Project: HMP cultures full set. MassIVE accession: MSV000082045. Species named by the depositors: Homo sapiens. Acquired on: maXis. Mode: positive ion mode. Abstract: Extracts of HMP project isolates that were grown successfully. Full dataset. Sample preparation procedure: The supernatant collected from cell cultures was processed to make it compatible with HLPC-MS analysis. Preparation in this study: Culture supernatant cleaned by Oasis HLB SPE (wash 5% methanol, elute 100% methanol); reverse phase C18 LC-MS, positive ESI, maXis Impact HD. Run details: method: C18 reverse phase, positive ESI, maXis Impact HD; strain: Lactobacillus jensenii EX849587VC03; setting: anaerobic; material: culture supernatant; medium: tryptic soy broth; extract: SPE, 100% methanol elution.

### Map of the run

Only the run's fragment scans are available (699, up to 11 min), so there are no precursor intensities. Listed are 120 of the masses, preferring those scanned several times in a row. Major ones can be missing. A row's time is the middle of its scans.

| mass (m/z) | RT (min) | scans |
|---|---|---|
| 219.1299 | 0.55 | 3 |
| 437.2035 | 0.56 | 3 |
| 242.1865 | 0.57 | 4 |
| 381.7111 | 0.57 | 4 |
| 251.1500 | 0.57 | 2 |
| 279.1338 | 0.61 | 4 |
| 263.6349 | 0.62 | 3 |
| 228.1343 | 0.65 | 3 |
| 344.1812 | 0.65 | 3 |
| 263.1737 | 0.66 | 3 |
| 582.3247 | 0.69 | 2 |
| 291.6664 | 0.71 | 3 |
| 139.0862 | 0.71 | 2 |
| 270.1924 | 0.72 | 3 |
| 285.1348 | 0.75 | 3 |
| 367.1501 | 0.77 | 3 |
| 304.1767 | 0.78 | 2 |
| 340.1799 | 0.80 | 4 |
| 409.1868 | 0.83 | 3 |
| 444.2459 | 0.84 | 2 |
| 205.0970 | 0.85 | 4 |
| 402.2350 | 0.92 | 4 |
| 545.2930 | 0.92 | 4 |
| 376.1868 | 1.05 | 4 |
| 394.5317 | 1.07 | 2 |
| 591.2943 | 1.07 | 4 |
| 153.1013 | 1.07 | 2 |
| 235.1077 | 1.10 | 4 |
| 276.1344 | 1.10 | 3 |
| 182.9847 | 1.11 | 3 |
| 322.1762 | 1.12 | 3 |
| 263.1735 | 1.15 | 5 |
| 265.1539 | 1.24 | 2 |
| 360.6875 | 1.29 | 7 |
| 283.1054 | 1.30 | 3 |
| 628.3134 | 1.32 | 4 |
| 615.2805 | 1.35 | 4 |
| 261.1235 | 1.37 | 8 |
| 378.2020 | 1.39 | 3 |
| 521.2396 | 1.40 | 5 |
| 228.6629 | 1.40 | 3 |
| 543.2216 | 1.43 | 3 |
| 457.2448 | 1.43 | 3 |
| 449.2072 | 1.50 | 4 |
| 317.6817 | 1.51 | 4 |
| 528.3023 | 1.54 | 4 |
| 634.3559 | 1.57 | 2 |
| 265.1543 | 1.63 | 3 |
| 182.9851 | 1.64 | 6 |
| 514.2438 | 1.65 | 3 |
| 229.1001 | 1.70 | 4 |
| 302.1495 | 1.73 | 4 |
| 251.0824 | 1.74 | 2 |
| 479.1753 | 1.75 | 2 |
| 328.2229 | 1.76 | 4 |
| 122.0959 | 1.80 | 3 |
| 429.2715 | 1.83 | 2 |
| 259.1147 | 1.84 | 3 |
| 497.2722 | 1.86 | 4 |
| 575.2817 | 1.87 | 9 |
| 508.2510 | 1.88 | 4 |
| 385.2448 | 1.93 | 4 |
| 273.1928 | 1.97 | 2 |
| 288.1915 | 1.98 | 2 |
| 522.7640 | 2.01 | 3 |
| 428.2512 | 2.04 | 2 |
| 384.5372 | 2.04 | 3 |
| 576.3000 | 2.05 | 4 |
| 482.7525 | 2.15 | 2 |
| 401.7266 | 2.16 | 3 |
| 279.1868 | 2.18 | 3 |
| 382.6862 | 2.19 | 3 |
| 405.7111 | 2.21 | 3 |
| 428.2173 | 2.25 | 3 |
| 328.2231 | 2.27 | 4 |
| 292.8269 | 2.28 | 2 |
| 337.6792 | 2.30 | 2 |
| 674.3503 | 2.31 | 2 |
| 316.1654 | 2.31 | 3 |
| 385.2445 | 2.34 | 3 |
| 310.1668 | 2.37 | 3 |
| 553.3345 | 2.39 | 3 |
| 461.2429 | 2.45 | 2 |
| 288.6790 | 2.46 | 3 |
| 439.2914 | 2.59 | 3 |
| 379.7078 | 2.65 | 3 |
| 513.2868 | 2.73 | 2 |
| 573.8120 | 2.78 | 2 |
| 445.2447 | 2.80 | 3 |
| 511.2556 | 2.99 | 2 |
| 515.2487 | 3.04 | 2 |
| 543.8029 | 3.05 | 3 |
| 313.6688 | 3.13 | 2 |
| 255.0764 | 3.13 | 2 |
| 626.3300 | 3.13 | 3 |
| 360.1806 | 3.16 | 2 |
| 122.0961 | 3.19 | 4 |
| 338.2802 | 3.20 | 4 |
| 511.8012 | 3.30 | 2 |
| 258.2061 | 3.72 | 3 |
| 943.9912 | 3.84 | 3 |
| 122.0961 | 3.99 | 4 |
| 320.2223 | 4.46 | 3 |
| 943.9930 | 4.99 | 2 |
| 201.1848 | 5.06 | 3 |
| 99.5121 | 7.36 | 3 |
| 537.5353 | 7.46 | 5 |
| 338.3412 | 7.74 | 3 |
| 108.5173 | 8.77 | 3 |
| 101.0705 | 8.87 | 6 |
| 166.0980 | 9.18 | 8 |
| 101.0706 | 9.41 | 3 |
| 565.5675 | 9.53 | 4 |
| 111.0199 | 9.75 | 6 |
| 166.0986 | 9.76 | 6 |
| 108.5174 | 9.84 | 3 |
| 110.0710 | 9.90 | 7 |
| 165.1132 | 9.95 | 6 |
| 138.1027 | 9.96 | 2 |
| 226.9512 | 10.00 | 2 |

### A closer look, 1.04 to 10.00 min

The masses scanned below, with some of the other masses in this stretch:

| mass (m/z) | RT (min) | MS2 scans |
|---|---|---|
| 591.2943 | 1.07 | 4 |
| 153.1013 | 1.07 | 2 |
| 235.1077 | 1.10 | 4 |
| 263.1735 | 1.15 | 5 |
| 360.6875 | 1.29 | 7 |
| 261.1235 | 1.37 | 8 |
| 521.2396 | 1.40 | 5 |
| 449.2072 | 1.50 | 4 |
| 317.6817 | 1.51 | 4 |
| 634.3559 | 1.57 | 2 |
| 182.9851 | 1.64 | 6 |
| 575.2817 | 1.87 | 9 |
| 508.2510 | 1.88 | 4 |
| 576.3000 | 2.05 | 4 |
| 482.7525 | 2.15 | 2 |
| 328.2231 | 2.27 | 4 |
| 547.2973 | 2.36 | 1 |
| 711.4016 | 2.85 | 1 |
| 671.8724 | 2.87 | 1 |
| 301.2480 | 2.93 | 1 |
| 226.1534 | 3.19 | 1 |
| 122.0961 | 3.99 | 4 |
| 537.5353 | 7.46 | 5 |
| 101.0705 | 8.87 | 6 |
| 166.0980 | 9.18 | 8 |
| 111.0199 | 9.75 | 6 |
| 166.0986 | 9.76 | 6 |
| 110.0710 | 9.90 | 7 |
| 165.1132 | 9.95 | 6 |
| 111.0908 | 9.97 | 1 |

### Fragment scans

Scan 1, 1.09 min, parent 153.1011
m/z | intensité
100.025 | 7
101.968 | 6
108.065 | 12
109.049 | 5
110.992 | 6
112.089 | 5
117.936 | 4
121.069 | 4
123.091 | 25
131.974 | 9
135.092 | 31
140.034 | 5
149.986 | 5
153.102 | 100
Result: Tentative composition C8H13N2O+. This scan alone may not settle the call.

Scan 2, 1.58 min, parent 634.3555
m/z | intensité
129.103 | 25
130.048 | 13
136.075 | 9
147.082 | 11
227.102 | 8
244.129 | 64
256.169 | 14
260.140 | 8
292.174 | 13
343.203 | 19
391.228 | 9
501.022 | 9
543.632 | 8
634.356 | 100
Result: Likely formula C30H47N7O8 ([M+H]+, ion C30H48N7O8+). This scan alone may not settle the call.
Annotated peaks: 634.356 C30H48N7O8+ (precursor); 256.169 C17H22NO+; 136.075 C8H10NO+
Ranked candidates for C30H47N7O8 [M+H]+: CC(C)C(NC(=O)C(CCCCN)NC(=O)C(N)Cc1ccc(O)cc1)C(=O)N1CCCC1C(=O)NC(CCC(N)=O)C(=O)O (in silico), p=11%; CC(C)C(NC(=O)C(Cc1ccc(O)cc1)NC(=O)C(N)CCCCN)C(=O)N1CCCC1C(=O)NC(CCC(N)=O)C(=O)O (in silico), p=3%; other, p=86%

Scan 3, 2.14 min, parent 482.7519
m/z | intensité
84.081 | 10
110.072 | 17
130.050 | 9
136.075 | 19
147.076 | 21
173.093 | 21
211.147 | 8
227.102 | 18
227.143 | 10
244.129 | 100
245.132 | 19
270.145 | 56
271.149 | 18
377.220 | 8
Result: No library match. Formula: undetermined. Small ions: 147.076 C5H11N2O3+, 130.050 C5H8NO3+, 84.081 C5H10N+.

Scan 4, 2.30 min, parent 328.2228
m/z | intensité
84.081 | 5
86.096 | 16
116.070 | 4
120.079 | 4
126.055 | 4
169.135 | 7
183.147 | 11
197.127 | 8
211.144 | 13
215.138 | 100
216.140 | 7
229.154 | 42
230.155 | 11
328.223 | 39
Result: Likely formula C16H29N3O4 ([M+H]+, ion C16H30N3O4+).
Annotated peaks: 328.223 C16H30N3O4+ (precursor); 229.154 C11H21N2O3+ (loss of C5H9NO); 215.138 C10H19N2O3+; 211.144 C11H19N2O2+; 197.127 C10H17N2O2+; 183.147 C10H19N2O+; 86.096 C5H12N+; 84.081 C5H10N+
Ranked candidates for C16H29N3O4 [M+H]+: Ile-Pro-Val, CCC(C)C(N)C(=O)N1CCCC1C(=O)NC(C(=O)O)C(C)C, p=28%; Leu-Pro-Val, CC(C)CC(N)C(=O)N1CCCC1C(=O)NC(C(=O)O)C(C)C, p=14%; Diprotin B, CC(C)CC(NC(=O)C1CCCN1C(=O)C(N)C(C)C)C(=O)O, p=8%; CCC(C)C(NC(=O)C1CCCN1C(=O)C(N)C(C)C)C(=O)O, p=6%; other, p=44%

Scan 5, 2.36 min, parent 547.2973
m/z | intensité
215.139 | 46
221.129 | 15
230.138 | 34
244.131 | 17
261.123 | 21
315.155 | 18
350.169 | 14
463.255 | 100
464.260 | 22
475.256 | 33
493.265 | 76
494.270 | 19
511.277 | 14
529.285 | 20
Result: Likely formula C24H42N4O10 ([M+H]+, ion C24H43N4O10+).
Annotated peaks: 529.285 C24H41N4O9+ (loss of H2O); 511.277 C24H39N4O8+ (loss of 2 H2O); 493.265 C24H37N4O7+ (loss of 3 H2O); 475.256 C24H35N4O6+; 315.155 C14H23N2O6+; 261.123 C14H17N2O3+; 230.138 C11H20NO4+; 221.129 C12H17N2O2+; 215.139 C10H19N2O3+

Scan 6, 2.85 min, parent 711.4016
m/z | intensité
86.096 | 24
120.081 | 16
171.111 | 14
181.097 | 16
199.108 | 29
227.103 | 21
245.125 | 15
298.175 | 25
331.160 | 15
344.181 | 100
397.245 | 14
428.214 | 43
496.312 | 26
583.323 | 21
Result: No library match. Formula: undetermined. Small ions: 120.081 C8H10N+, 86.096 C5H12N+.

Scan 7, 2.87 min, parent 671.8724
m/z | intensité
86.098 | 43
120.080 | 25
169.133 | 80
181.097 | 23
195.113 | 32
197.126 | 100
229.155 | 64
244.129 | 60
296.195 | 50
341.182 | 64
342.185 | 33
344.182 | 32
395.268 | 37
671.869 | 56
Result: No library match. Formula: undetermined. Small ions: 120.080 C8H10N+.

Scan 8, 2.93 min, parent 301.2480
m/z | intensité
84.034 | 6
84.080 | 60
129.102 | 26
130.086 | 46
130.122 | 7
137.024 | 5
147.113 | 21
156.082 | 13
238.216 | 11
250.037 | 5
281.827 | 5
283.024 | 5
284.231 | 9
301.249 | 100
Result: Tentatively Lys-C10:0, CCCCCCCCCC(=O)NC(CCCCN)C(=O)O (C16H32N2O3, [M+H]+). Class: Carboxylic acids and derivatives.
Annotated peaks: 301.249 C16H33N2O3+ (precursor); 238.216 C15H28NO+ (loss of CH5NO2); 147.113 C6H15N2O2+; 130.122 C7H16NO+; 130.086 C6H12NO2+; 129.102 C6H13N2O+; 84.080 C5H10N+
Ranked candidates for C16H32N2O3 [M+H]+: Lys-C10:0, CCCCCCCCCC(=O)NC(CCCCN)C(=O)O, p=54%; other, p=46%

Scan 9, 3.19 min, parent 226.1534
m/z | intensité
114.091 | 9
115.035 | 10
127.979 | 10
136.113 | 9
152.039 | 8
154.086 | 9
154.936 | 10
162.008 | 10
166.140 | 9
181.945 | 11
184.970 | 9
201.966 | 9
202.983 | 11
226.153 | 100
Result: Tentative composition C11H20N3O2+. This scan alone may not settle the call.

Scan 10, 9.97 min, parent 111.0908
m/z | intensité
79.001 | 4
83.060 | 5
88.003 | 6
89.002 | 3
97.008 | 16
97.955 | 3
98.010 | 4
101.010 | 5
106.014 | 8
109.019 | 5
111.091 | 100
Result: Ion formula C6H11N2+; adduct and structure open. This scan alone may not settle the call.

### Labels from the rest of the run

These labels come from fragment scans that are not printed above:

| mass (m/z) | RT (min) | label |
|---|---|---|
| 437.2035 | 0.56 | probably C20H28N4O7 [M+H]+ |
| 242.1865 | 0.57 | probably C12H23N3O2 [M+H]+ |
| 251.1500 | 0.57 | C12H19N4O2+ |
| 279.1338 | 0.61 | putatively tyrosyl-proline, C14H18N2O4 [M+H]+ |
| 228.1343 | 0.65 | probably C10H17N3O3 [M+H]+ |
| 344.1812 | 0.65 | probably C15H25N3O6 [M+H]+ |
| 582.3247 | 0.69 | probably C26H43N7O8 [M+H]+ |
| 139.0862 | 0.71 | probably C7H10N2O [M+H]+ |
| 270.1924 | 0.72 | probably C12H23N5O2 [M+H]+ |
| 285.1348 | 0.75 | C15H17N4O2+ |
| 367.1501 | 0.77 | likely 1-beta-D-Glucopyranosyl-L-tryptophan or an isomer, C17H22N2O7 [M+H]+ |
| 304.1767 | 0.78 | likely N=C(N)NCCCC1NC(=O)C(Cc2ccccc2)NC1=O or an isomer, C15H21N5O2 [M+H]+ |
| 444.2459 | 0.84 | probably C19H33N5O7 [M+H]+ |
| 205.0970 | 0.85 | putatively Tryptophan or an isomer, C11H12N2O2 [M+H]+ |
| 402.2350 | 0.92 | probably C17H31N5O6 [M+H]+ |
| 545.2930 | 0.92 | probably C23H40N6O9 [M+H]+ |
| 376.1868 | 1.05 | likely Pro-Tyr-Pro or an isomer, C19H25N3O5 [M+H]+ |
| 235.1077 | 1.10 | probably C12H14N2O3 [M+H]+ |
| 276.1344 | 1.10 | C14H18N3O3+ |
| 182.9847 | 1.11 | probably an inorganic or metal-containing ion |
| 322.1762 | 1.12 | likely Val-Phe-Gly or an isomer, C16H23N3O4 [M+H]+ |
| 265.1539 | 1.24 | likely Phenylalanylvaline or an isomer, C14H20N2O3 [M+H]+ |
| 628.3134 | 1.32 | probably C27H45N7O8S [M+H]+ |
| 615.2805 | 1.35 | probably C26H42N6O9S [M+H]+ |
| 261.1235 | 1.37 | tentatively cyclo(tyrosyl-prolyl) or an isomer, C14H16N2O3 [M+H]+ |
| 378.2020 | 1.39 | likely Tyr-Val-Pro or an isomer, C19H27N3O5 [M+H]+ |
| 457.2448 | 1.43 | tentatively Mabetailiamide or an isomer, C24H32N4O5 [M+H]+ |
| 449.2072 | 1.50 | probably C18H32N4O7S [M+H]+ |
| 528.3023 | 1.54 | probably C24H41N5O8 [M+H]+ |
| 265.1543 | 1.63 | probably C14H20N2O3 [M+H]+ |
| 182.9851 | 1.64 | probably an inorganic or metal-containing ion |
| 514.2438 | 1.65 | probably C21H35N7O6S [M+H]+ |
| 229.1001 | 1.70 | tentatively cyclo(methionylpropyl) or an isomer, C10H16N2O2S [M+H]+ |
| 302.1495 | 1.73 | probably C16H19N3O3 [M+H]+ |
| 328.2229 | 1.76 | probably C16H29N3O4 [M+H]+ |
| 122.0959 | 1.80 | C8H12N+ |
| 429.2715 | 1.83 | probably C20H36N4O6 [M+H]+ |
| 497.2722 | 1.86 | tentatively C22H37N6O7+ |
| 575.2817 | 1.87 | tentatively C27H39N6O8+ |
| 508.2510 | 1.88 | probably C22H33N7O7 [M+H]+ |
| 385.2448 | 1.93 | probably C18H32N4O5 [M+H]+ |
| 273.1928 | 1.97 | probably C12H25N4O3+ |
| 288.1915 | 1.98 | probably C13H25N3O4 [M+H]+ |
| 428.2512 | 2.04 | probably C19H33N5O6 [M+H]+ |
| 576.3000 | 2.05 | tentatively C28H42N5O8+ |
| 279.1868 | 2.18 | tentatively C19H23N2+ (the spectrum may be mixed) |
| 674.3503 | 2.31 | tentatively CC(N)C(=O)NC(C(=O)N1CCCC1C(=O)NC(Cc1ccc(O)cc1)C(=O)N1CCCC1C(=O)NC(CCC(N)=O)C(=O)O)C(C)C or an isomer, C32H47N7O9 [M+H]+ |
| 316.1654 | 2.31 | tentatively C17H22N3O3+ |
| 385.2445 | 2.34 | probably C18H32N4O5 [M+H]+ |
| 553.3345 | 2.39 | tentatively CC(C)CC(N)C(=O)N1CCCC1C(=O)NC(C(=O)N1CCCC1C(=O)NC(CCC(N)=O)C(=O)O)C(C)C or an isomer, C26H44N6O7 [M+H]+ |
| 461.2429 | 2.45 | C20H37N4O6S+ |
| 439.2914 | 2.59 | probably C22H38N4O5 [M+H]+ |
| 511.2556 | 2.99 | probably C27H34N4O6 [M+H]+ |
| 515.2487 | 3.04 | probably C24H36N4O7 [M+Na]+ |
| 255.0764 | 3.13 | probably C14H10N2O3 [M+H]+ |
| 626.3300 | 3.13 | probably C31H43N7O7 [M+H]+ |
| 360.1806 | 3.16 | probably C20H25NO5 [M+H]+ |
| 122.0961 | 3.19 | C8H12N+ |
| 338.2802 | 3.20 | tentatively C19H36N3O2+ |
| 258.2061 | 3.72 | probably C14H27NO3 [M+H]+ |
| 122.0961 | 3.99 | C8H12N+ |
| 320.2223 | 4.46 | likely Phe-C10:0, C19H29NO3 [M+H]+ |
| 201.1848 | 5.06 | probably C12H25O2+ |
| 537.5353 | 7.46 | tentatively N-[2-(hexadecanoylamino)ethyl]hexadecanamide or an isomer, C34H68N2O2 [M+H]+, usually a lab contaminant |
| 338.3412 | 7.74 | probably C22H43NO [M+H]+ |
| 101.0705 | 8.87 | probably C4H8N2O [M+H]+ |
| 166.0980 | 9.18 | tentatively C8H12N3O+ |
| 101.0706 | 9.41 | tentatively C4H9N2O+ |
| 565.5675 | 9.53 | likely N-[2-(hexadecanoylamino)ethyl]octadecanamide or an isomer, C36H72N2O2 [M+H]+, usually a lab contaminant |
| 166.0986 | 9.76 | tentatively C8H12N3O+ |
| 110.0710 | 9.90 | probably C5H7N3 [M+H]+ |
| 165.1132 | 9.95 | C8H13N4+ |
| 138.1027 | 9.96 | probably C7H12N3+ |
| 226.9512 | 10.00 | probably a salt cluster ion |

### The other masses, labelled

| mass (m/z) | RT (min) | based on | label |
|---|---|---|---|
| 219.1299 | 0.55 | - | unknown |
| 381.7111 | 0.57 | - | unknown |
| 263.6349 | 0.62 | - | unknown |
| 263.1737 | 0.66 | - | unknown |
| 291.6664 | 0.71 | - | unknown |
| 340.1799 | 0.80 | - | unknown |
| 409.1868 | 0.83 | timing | probably [2M+H]+ of the molecule that gives 205.0970 (putatively Tryptophan or an isomer) |
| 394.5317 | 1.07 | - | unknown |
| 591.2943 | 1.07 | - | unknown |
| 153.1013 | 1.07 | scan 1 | tentatively C8H13N2O+ |
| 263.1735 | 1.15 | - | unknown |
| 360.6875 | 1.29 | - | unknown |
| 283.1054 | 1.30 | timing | probably [M+Na]+ of the molecule that gives 261.1235 (tentatively cyclo(tyrosyl-prolyl) or an isomer) |
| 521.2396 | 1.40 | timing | probably [2M+H]+ of the molecule that gives 261.1235 (tentatively cyclo(tyrosyl-prolyl) or an isomer) |
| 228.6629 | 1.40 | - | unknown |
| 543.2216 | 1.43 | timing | probably [2M+Na]+ of the molecule that gives 261.1235 (tentatively cyclo(tyrosyl-prolyl) or an isomer) |
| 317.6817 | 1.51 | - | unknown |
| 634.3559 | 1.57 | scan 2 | probably C30H47N7O8 [M+H]+ |
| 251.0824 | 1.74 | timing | probably [M+Na]+ of the molecule that gives 229.1001 (tentatively cyclo(methionylpropyl) or an isomer) |
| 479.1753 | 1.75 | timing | probably [2M+Na]+ of the molecule that gives 229.1001 (tentatively cyclo(methionylpropyl) or an isomer) |
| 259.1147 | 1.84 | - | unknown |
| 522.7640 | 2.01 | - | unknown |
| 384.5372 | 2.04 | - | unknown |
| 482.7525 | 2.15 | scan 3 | unknown |
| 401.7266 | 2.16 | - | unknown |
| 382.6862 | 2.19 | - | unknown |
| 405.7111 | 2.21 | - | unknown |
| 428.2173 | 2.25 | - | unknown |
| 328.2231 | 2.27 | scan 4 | probably C16H29N3O4 [M+H]+ |
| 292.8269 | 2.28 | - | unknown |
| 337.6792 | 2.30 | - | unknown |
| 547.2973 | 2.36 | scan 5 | probably C24H42N4O10 [M+H]+ |
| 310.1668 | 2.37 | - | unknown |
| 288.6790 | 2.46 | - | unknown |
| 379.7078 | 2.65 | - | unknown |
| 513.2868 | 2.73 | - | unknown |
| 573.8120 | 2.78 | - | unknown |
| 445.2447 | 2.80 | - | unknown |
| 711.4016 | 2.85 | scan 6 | unknown |
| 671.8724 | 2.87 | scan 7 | unknown |
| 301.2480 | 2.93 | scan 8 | tentatively Lys-C10:0, C16H32N2O3 [M+H]+ |
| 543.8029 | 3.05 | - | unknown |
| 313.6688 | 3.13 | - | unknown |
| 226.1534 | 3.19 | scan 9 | tentatively C11H20N3O2+ |
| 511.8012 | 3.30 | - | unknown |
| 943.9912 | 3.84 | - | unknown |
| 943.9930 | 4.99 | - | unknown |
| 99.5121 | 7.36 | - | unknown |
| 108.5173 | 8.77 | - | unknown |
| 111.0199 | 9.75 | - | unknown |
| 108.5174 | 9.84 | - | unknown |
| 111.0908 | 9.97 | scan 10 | probably C6H11N2+ |

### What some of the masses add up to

- At 0.85 min, 2 masses probably come from one molecule, putatively Tryptophan or an isomer (C11H12N2O2): 205.0970 [M+H]+ and 409.1868 [2M+H]+.
- At 1.37 min, 4 masses probably come from one molecule, tentatively cyclo(tyrosyl-prolyl) or an isomer (C14H16N2O3): 261.1235 [M+H]+, 283.1054 [M+Na]+, 521.2396 [2M+H]+ and 543.2216 [2M+Na]+.
- At 1.70 min, 3 masses probably come from one molecule, tentatively cyclo(methionylpropyl) or an isomer (C10H16N2O2S): 229.1001 [M+H]+, 251.0824 [M+Na]+ and 479.1753 [2M+Na]+.